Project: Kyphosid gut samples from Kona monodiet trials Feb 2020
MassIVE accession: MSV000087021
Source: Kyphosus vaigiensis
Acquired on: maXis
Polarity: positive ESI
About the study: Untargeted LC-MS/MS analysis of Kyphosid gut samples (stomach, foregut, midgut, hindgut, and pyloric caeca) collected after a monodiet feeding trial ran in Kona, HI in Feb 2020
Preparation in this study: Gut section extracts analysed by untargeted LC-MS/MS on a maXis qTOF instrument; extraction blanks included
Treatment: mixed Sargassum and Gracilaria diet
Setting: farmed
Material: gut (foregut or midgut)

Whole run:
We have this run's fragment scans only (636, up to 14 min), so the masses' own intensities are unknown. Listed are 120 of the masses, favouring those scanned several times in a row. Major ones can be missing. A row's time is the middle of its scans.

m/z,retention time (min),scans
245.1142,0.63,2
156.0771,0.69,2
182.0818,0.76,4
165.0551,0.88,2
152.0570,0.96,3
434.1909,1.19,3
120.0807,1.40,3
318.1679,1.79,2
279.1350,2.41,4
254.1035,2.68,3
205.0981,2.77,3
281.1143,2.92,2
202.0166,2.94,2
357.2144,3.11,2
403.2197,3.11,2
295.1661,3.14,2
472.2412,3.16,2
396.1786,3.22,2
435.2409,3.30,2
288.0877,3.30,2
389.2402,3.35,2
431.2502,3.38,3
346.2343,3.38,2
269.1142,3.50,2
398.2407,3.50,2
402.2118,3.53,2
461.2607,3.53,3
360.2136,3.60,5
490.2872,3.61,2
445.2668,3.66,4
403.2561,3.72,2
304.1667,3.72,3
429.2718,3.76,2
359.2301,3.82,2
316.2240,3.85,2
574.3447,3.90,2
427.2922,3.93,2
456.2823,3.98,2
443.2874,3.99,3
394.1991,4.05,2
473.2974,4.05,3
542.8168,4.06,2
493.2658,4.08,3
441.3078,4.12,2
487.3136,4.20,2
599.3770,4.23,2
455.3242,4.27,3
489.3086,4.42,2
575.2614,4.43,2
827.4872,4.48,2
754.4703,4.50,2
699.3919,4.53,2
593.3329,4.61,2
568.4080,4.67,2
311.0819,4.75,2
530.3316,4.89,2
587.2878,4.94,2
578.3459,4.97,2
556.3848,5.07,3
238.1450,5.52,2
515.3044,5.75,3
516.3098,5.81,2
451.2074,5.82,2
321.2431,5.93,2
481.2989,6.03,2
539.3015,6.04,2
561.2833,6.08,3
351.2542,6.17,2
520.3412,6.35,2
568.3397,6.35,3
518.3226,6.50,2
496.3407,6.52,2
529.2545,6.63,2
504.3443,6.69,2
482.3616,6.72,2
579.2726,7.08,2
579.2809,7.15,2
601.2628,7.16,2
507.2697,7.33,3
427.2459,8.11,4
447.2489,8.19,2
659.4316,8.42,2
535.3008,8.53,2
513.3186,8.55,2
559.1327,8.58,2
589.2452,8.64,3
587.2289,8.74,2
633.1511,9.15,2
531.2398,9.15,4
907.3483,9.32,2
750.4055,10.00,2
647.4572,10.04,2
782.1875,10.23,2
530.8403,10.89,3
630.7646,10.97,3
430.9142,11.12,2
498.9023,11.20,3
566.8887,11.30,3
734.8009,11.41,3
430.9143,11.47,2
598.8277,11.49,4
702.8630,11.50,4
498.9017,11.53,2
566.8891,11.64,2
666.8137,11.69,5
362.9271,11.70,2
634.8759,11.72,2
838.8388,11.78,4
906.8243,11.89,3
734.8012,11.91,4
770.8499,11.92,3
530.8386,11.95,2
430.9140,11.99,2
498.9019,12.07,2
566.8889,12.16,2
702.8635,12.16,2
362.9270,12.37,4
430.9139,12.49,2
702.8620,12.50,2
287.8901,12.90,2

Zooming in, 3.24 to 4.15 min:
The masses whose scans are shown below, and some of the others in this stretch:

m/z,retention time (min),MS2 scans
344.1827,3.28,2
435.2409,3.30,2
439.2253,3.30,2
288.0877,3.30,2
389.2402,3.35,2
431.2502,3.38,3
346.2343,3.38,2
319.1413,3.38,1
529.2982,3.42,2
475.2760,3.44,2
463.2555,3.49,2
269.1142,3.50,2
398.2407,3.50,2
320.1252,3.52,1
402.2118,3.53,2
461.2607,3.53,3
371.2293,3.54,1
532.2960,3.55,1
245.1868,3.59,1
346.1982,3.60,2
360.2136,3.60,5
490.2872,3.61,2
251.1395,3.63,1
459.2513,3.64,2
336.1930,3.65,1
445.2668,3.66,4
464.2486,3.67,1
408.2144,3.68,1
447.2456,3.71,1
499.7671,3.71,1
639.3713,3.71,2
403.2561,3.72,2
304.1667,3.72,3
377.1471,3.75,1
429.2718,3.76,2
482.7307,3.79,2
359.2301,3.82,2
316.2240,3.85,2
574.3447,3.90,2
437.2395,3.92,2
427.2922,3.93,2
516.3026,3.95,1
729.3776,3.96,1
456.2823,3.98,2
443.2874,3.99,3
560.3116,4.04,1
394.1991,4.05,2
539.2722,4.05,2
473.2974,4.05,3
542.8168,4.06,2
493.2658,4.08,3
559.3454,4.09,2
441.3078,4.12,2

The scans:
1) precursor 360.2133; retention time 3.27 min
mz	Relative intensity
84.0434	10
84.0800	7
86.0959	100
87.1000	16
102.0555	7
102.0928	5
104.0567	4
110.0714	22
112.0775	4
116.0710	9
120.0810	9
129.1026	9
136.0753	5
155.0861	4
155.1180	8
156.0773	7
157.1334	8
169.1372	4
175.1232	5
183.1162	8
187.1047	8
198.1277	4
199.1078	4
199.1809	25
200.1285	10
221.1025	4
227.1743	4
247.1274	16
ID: C16H30N3O6+; most likely C16H29N3O6 as [M+H]+. No structure assigned.
Fragment ions: 247.1274 C10H19N2O5+ | 227.1743 C12H23N2O2+ | 221.1025 C9H17O6+ | 200.1285 C10H18NO3+ | 199.1809 C11H23N2O+ | 198.1277 C14H16N+ | 183.1162 C14H15+ | 175.1232 C11H15N2+ | 157.1334 C8H17N2O+ | 156.0773 C6H10N3O2+ | 155.1180 C8H15N2O+ | 136.0753 C8H10NO+ | 129.1026 C6H13N2O+ | 120.0810 C8H10N+ | 116.0710 C5H10NO2+ | 110.0714 C5H8N3+ | 102.0555 C4H8NO2+ | 86.0959 C5H12N+ | 84.0800 C5H10N+ | 84.0434 C4H6NO+

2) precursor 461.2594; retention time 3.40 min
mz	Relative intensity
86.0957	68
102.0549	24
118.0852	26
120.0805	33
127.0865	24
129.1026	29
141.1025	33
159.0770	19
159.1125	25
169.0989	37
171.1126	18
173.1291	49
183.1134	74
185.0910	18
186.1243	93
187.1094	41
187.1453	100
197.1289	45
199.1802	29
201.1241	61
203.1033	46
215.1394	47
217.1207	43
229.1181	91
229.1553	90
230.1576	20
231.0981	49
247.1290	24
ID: C20H37N4O8+; most likely C20H36N4O8 as [M+H]+. No structure assigned. A better scan would help confirm this.
Fragment ions: 247.1290 C10H19N2O5+ | 231.0981 C9H15N2O5+ | 229.1553 C11H21N2O3+ | 229.1181 C10H17N2O4+ | 217.1207 C12H15N3O+• | 215.1394 C10H19N2O3+ | 203.1033 C8H15N2O4+ | 201.1241 C9H17N2O3+ | 199.1802 C11H23N2O+ | 197.1289 C10H17N2O2+ | 187.1094 C11H13N3+• | 186.1243 C8H16N3O2+ | 185.0910 C8H13N2O3+ | 183.1134 C9H15N2O2+ | 173.1291 C8H17N2O2+ | 171.1126 C8H15N2O2+ | 159.1125 C7H15N2O2+ | 159.0770 C6H11N2O3+ | 141.1025 C7H13N2O+ | 129.1026 C6H13N2O+ | 127.0865 C6H11N2O+ | 120.0805 C8H10N+ | 102.0549 C4H8NO2+ | 86.0957 C5H12N+
Structure candidates for C20H36N4O8 [M+H]+, most likely first: CC(C)CC(NC(=O)C(CCC(=O)O)NC(=O)C(NC(=O)C(N)C(C)C)C(C)O)C(=O)O (in silico): 0.06 | CCC(C)C(NC(=O)C(CCC(=O)O)NC(=O)C(NC(=O)C(N)C(C)C)C(C)O)C(=O)O (in silico): 0.04 | not listed: 0.90

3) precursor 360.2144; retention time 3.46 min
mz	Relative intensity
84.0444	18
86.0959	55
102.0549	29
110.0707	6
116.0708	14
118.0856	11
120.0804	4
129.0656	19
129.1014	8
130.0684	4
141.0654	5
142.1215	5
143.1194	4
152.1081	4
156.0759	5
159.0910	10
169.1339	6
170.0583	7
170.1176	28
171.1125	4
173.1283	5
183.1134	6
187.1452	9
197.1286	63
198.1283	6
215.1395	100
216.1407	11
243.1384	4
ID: C16H30N3O6+; most likely C16H29N3O6 as [M+H]+. No structure assigned.
Fragment ions: 215.1395 C10H19N2O3+ | 198.1283 C14H16N+ | 197.1286 C10H17N2O2+ | 183.1134 C9H15N2O2+ | 173.1283 C8H17N2O2+ | 170.1176 C9H16NO2+ | 169.1339 C9H17N2O+ | 159.0910 C10H11N2+ | 156.0759 C6H10N3O2+ | 141.0654 C6H9N2O2+ | 129.1014 C6H13N2O+ | 129.0656 C5H9N2O2+ | 120.0804 C8H10N+ | 118.0856 C5H12NO2+ | 116.0708 C5H10NO2+ | 110.0707 C5H8N3+ | 102.0549 C4H8NO2+ | 86.0959 C5H12N+ | 84.0444 C4H6NO+
Structure candidates for C16H29N3O6 [M+H]+, most likely first: Glu-Ile-Val, CCC(C)C(NC(=O)C(N)CCC(=O)O)C(=O)NC(C(=O)O)C(C)C: 0.12 | Glu-Leu-Val, CC(C)CC(NC(=O)C(N)CCC(=O)O)C(=O)NC(C(=O)O)C(C)C: 0.08 | not listed: 0.80

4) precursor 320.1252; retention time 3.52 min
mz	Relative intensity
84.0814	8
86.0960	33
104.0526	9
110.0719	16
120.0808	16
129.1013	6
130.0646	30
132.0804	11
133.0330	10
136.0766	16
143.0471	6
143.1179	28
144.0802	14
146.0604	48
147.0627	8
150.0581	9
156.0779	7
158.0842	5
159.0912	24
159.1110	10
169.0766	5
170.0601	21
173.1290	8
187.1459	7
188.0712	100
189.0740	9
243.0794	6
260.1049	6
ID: [M+H]+ of C15H17N3O5; a weak lead is aspartyltryptophan, NC(CC(=O)O)C(=O)NC(Cc1c[nH]c2ccccc12)C(=O)O or something close to it. Class: Carboxylic acids and derivatives.
Fragment ions: 188.0712 C11H10NO2+ | 170.0601 C11H8NO+ | 169.0766 C11H9N2+ | 159.0912 C10H11N2+ | 146.0604 C9H8NO+ | 144.0802 C10H10N+ | 132.0804 C9H10N+ | 130.0646 C9H8N+ | 129.1013 C6H13N2O+ | 120.0808 C8H10N+ | 110.0719 C5H8N3+ | 86.0960 C5H12N+ | 84.0814 C5H10N+

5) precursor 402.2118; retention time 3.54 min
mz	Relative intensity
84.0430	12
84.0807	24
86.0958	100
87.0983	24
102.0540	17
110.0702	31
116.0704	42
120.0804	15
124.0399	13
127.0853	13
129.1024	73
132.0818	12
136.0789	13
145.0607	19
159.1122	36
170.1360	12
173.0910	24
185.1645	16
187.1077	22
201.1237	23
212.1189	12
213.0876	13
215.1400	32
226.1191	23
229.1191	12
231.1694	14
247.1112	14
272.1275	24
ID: Low-mass fragments fit 173.0910 C7H13N2O3+, 145.0607 C5H9N2O3+, 129.1024 C6H13N2O+, 124.0399 C6H6NO2+, 120.0804 C8H10N+, 116.0704 C5H10NO2+, 102.0540 C4H8NO2+, 86.0958 C5H12N+, 84.0807 C5H10N+. Often a marker: 86.0958 (leucine or isoleucine immonium), 84.0807 (lysine or pipecolate immonium); isomers are possible.

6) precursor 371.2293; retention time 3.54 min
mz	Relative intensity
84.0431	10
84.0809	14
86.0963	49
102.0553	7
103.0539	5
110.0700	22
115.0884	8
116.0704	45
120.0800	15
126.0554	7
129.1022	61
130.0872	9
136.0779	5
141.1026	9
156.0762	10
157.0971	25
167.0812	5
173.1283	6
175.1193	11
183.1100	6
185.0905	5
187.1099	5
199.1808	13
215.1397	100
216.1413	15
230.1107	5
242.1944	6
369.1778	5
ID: Ion formula probably C17H31N4O5+.
Fragment ions: 215.1397 C10H19N2O3+ | 199.1808 C11H23N2O+ | 175.1193 C6H15N4O2+ | 173.1283 C8H17N2O2+ | 167.0812 C8H11N2O2+ | 157.0971 C7H13N2O2+ | 156.0762 C6H10N3O2+ | 141.1026 C7H13N2O+ | 129.1022 C6H13N2O+ | 126.0554 C6H8NO2+ | 120.0800 C8H10N+ | 116.0704 C5H10NO2+ | 103.0539 C8H7+ | 102.0553 C4H8NO2+ | 86.0963 C5H12N+ | 84.0809 C5H10N+

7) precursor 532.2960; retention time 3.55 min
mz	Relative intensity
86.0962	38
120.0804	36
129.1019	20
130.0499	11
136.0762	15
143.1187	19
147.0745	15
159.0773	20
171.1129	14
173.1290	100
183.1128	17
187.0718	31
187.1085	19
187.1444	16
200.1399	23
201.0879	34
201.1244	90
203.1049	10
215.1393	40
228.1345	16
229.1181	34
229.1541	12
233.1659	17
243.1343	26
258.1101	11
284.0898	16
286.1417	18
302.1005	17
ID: Low-mass fragments fit 136.0762 C8H10NO+, 130.0499 C5H8NO3+, 120.0804 C8H10N+, 86.0962 C5H12N+. Often a marker: 120.0804 (phenylalanine immonium), 86.0962 (leucine or isoleucine immonium); isomers are possible.

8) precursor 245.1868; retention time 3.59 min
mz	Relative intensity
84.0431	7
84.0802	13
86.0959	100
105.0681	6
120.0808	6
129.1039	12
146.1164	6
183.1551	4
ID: [M+H]+ of C12H24N2O3; probably H-Ile-Leu-OH, CCC(C)C(N)C(=O)NC(CC(C)C)C(=O)O or a near isomer.
Fragment ions: 120.0808 C8H10N+ | 86.0959 C5H12N+ | 84.0802 C5H10N+

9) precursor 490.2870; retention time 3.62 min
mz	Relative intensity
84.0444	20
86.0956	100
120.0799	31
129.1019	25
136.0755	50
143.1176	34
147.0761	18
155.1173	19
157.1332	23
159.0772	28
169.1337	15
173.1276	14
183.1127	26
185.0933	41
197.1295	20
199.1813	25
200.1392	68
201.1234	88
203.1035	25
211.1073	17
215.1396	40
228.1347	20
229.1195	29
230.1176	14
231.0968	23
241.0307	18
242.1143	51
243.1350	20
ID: Ion formula C21H40N5O8+; adduct and structure open. A better scan would help confirm this.
Fragment ions: 243.1350 C11H19N2O4+ | 242.1143 C10H16N3O4+ | 231.0968 C9H15N2O5+ | 230.1176 C14H16NO2+ | 229.1195 C13H15N3O+• | 228.1347 C10H18N3O3+ | 215.1396 C10H19N2O3+ | 211.1073 C10H15N2O3+ | 203.1035 C8H15N2O4+ | 201.1234 C9H17N2O3+ | 200.1392 C9H18N3O2+ | 199.1813 C11H23N2O+ | 183.1127 C9H15N2O2+ | 173.1276 C8H17N2O2+ | 169.1337 C9H17N2O+ | 159.0772 C6H11N2O3+ | 157.1332 C8H17N2O+ | 155.1173 C8H15N2O+ | 147.0761 C5H11N2O3+ | 143.1176 C7H15N2O+ | 136.0755 C8H10NO+ | 129.1019 C6H13N2O+ | 120.0799 C8H10N+ | 86.0956 C5H12N+ | 84.0444 C4H6NO+

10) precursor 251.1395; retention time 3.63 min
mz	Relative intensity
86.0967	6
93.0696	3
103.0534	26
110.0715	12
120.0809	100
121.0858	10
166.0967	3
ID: [M+H]+ of C13H18N2O3; a weak lead is 2-[[(2S)-2-aminobutanoyl]amino]-3-phenylpropanoic acid, CCC(N)C(=O)NC(Cc1ccccc1)C(=O)O or something close to it.
Fragment ions: 120.0809 C8H10N+ | 103.0534 C8H7+ | 86.0967 C5H12N+

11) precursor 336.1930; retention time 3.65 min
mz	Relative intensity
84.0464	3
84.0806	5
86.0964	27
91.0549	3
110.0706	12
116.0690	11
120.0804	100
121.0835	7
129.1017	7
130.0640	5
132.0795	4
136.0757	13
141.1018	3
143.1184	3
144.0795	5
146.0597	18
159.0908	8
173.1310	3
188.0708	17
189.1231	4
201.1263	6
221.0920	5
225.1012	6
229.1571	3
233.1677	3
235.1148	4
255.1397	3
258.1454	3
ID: C17H26N3O4+; most likely C17H25N3O4 as [M+H]+. No structure assigned.
Fragment ions: 225.1012 C14H13N2O+ | 221.0920 C11H13N2O3+ | 201.1263 C14H17O+ | 189.1231 C8H17N2O3+ | 188.0708 C11H10NO2+ | 159.0908 C10H11N2+ | 146.0597 C9H8NO+ | 136.0757 C8H10NO+ | 129.1017 C6H13N2O+ | 120.0804 C8H10N+ | 110.0706 C5H8N3+ | 86.0964 C5H12N+ | 84.0806 C5H10N+
Structure candidates for C17H25N3O4 [M+H]+, most likely first: Phe-Leu-Gly, CC(C)CC(NC(=O)C(N)Cc1ccccc1)C(=O)NCC(=O)O: 0.11 | Phe-Ile-Gly, CCC(C)C(NC(=O)C(N)Cc1ccccc1)C(=O)NCC(=O)O: 0.10 | not listed: 0.79

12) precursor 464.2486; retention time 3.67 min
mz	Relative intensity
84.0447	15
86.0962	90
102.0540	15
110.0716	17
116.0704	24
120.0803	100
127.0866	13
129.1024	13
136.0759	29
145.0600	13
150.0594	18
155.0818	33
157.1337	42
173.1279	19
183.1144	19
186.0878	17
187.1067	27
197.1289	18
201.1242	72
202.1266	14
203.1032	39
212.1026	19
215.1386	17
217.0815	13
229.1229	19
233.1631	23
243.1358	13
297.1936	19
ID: Low-mass fragments fit 157.1337 C8H17N2O+, 145.0600 C5H9N2O3+, 136.0759 C8H10NO+, 129.1024 C6H13N2O+, 127.0866 C6H11N2O+, 120.0803 C8H10N+, 116.0704 C5H10NO2+, 102.0540 C4H8NO2+, 86.0962 C5H12N+, 84.0447 C4H6NO+. Often a marker: 136.0759 (tyrosine immonium), 120.0803 (phenylalanine immonium), 86.0962 (leucine or isoleucine immonium); isomers are possible.

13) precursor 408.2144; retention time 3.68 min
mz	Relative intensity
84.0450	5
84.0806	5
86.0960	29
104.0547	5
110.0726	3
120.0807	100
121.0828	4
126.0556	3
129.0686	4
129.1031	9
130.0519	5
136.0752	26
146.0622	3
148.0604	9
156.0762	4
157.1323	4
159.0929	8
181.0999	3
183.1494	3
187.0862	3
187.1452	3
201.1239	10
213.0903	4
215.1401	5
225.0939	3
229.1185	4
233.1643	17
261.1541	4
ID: C20H30N3O6+; most likely C20H29N3O6 as [M+H]+. No structure assigned.
Fragment ions: 233.1643 C14H21N2O+ | 201.1239 C9H17N2O3+ | 156.0762 C6H10N3O2+ | 148.0604 C5H10NO4+ | 136.0752 C8H10NO+ | 129.1031 C6H13N2O+ | 120.0807 C8H10N+ | 86.0960 C5H12N+ | 84.0806 C5H10N+ | 84.0450 C4H6NO+
Structure candidates for C20H29N3O6 [M+H]+, most likely first: Ile-Phe-Glu, CCC(C)C(N)C(=O)NC(Cc1ccccc1)C(=O)NC(CCC(=O)O)C(=O)O: 0.17 | Leu-Phe-Glu, CC(C)CC(N)C(=O)NC(Cc1ccccc1)C(=O)NC(CCC(=O)O)C(=O)O: 0.12 | not listed: 0.71

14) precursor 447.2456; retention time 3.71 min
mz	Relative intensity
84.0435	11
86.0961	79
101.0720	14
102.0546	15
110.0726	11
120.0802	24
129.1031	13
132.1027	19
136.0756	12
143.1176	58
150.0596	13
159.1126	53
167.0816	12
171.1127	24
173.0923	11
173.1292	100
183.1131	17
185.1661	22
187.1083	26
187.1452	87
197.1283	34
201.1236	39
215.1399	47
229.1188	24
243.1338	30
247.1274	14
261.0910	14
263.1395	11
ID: Ion formula probably C19H35N4O8+.
Fragment ions: 247.1274 C10H19N2O5+ | 243.1338 C11H19N2O4+ | 229.1188 C10H17N2O4+ | 215.1399 C10H19N2O3+ | 201.1236 C9H17N2O3+ | 197.1283 C10H17N2O2+ | 187.1083 C8H15N2O3+ | 183.1131 C9H15N2O2+ | 173.1292 C8H17N2O2+ | 173.0923 C7H13N2O3+ | 171.1127 C8H15N2O2+ | 167.0816 C8H11N2O2+ | 159.1126 C7H15N2O2+ | 143.1176 C7H15N2O+ | 136.0756 C8H10NO+ | 132.1027 C6H14NO2+ | 129.1031 C6H13N2O+ | 120.0802 C8H10N+ | 102.0546 C4H8NO2+ | 86.0961 C5H12N+ | 84.0435 C4H6NO+

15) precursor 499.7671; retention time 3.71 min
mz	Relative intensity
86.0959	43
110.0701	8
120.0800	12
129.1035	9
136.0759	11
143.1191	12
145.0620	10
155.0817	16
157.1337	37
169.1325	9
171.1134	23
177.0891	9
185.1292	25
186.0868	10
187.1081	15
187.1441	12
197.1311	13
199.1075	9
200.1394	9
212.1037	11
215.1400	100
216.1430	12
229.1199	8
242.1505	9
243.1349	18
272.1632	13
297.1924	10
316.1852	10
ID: Low-mass fragments fit 157.1337 C8H17N2O+, 136.0759 C8H10NO+, 120.0800 C8H10N+, 86.0959 C5H12N+. Often a marker: 86.0959 (leucine or isoleucine immonium); isomers are possible.

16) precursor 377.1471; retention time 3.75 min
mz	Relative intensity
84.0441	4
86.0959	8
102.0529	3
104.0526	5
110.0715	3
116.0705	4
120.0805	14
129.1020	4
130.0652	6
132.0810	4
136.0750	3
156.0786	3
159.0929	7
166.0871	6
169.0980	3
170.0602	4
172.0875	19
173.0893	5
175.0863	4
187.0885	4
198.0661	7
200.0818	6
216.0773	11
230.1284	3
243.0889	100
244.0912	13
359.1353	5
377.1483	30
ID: Likely Riboflavin, Cc1cc2nc3c(=O)[nH]c(=O)nc-3n(CC(O)C(O)C(O)CO)c2cc1C (C17H20N4O6, [M+H]+).
Fragment ions: 377.1483 C17H21N4O6+ precursor | 359.1353 C17H19N4O5+ (H2O lost) | 243.0889 C14H13NO3+• | 216.0773 C11H10N3O2+ | 200.0818 C11H10N3O+ | 198.0661 C11H8N3O+ | 172.0875 C10H10N3+ | 170.0602 C11H8NO+ | 130.0652 C9H8N+ | 120.0805 C8H10N+ | 86.0959 C5H12N+ | 84.0441 C4H6NO+
Structure candidates for C17H20N4O6 [M+H]+, most likely first: Riboflavin, Cc1cc2nc3c(=O)[nH]c(=O)nc-3n(CC(O)C(O)C(O)CO)c2cc1C: 0.90 | not listed: 0.10

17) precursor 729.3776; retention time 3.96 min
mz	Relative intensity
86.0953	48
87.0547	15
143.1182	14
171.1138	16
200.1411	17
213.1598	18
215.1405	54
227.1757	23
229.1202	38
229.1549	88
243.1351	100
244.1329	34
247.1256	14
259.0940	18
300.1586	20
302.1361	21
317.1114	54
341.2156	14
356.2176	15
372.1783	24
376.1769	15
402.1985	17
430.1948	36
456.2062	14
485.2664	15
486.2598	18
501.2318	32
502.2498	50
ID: Low-mass fragments fit 143.1182 C7H15N2O+, 87.0547 C3H7N2O+.

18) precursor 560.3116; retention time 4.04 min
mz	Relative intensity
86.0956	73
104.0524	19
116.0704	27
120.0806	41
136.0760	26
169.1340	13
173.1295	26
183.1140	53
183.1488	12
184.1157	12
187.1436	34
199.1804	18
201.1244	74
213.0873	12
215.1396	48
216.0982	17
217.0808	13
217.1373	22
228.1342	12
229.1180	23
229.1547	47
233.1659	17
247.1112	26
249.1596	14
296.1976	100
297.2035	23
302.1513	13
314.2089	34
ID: Ion formula probably C25H46N5O7S+.
Fragment ions: 296.1976 C15H26N3O3+ | 249.1596 C14H21N2O2+ | 233.1659 C14H21N2O+ | 229.1547 C11H21N2O3+ | 229.1180 C10H17N2O4+ | 228.1342 C10H18N3O3+ | 217.1373 C10H21N2OS+ | 217.0808 C8H13N2O5+ | 216.0982 C8H14N3O4+ | 215.1396 C10H19N2O3+ | 213.0873 C9H13N2O4+ | 199.1804 C11H23N2O+ | 187.1436 C9H19N2O2+ | 183.1488 C10H19N2O+ | 169.1340 C9H17N2O+ | 136.0760 C8H10NO+ | 120.0806 C8H10N+ | 116.0704 C5H10NO2+ | 104.0524 C4H10NS+ | 86.0956 C5H12N+

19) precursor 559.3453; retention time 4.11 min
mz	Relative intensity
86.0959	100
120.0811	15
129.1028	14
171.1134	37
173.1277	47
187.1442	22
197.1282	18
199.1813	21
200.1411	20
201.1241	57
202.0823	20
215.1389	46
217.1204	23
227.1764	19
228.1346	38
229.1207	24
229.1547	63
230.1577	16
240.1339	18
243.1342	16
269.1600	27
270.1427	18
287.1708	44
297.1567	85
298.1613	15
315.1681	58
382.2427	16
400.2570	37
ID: C25H47N6O8+; most likely C25H46N6O8 as [M+H]+. No structure assigned. A better scan would help confirm this.
Fragment ions: 315.1681 C15H25NO6+• | 287.1708 C12H23N4O4+ | 240.1339 C11H18N3O3+ | 229.1547 C11H21N2O3+ | 229.1207 C13H15N3O+• | 228.1346 C10H18N3O3+ | 227.1764 C12H23N2O2+ | 215.1389 C10H19N2O3+ | 202.0823 C7H12N3O4+ | 201.1241 C9H17N2O3+ | 199.1813 C11H23N2O+ | 197.1282 C10H17N2O2+ | 187.1442 C9H19N2O2+ | 173.1277 C8H17N2O2+ | 171.1134 C8H15N2O2+ | 129.1028 C6H13N2O+ | 120.0811 C8H10N+ | 86.0959 C5H12N+

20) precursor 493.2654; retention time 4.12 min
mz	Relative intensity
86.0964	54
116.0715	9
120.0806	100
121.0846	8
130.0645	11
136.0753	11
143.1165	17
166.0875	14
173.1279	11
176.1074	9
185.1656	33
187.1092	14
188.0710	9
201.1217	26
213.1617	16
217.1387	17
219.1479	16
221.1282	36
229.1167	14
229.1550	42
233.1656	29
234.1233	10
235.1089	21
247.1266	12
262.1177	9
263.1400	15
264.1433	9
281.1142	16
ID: C24H37N4O7+; most likely C24H36N4O7 as [M+H]+. No structure assigned.
Fragment ions: 281.1142 C13H17N2O5+ | 264.1433 C11H22NO6+ | 263.1400 C14H19N2O3+ | 262.1177 C13H16N3O3+ | 234.1233 C12H16N3O2+ | 233.1656 C14H21N2O+ | 229.1550 C11H21N2O3+ | 221.1282 C12H17N2O2+ | 219.1479 C13H19N2O+ | 188.0710 C11H10NO2+ | 187.1092 C11H13N3+• | 185.1656 C10H21N2O+ | 176.1074 C11H14NO+ | 173.1279 C8H17N2O2+ | 136.0753 C8H10NO+ | 130.0645 C9H8N+ | 120.0806 C8H10N+ | 116.0715 C5H10NO2+ | 86.0964 C5H12N+

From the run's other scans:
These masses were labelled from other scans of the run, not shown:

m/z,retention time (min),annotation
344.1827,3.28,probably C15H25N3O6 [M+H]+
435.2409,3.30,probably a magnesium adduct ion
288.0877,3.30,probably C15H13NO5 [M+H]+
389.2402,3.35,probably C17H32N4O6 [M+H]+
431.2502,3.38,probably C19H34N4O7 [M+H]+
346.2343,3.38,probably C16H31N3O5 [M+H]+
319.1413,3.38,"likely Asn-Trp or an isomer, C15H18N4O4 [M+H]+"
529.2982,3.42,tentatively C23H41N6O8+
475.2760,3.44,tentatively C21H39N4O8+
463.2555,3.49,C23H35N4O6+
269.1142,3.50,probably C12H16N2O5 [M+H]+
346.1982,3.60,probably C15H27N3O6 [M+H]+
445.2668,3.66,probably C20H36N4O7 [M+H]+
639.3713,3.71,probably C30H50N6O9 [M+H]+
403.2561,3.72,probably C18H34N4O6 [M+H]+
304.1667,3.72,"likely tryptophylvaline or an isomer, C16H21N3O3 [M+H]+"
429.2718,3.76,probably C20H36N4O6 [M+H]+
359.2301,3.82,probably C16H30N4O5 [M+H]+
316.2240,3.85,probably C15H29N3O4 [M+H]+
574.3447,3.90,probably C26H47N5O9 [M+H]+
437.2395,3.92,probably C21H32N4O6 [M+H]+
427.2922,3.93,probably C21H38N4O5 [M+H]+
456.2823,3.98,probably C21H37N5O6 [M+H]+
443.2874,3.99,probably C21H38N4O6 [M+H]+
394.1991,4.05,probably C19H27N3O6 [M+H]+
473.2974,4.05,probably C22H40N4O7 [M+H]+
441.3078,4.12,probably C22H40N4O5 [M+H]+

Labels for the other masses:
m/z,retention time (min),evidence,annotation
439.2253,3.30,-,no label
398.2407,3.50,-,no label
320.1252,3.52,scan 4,"tentatively aspartyltryptophan or an isomer, C15H17N3O5 [M+H]+"
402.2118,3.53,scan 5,no label
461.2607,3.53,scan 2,probably C20H36N4O8 [M+H]+
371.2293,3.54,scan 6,tentatively C17H31N4O5+
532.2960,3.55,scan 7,no label
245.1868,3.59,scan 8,"likely H-Ile-Leu-OH or an isomer, C12H24N2O3 [M+H]+"
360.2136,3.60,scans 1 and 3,probably C16H29N3O6 [M+H]+
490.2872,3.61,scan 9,probably C21H40N5O8+
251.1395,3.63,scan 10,"tentatively 2-[[(2S)-2-aminobutanoyl]amino]-3-phenylpropanoic acid or an isomer, C13H18N2O3 [M+H]+"
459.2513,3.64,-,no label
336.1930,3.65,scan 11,probably C17H25N3O4 [M+H]+
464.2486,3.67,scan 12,no label
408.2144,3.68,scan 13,probably C20H29N3O6 [M+H]+
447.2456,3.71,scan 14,tentatively C19H35N4O8+
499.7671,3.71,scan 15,no label
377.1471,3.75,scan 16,"likely Riboflavin, C17H20N4O6 [M+H]+"
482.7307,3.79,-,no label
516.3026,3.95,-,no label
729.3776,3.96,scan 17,no label
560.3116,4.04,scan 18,tentatively C25H46N5O7S+
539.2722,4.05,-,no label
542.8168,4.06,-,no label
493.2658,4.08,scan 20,probably C24H36N4O7 [M+H]+
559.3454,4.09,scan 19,probably C25H46N6O8 [M+H]+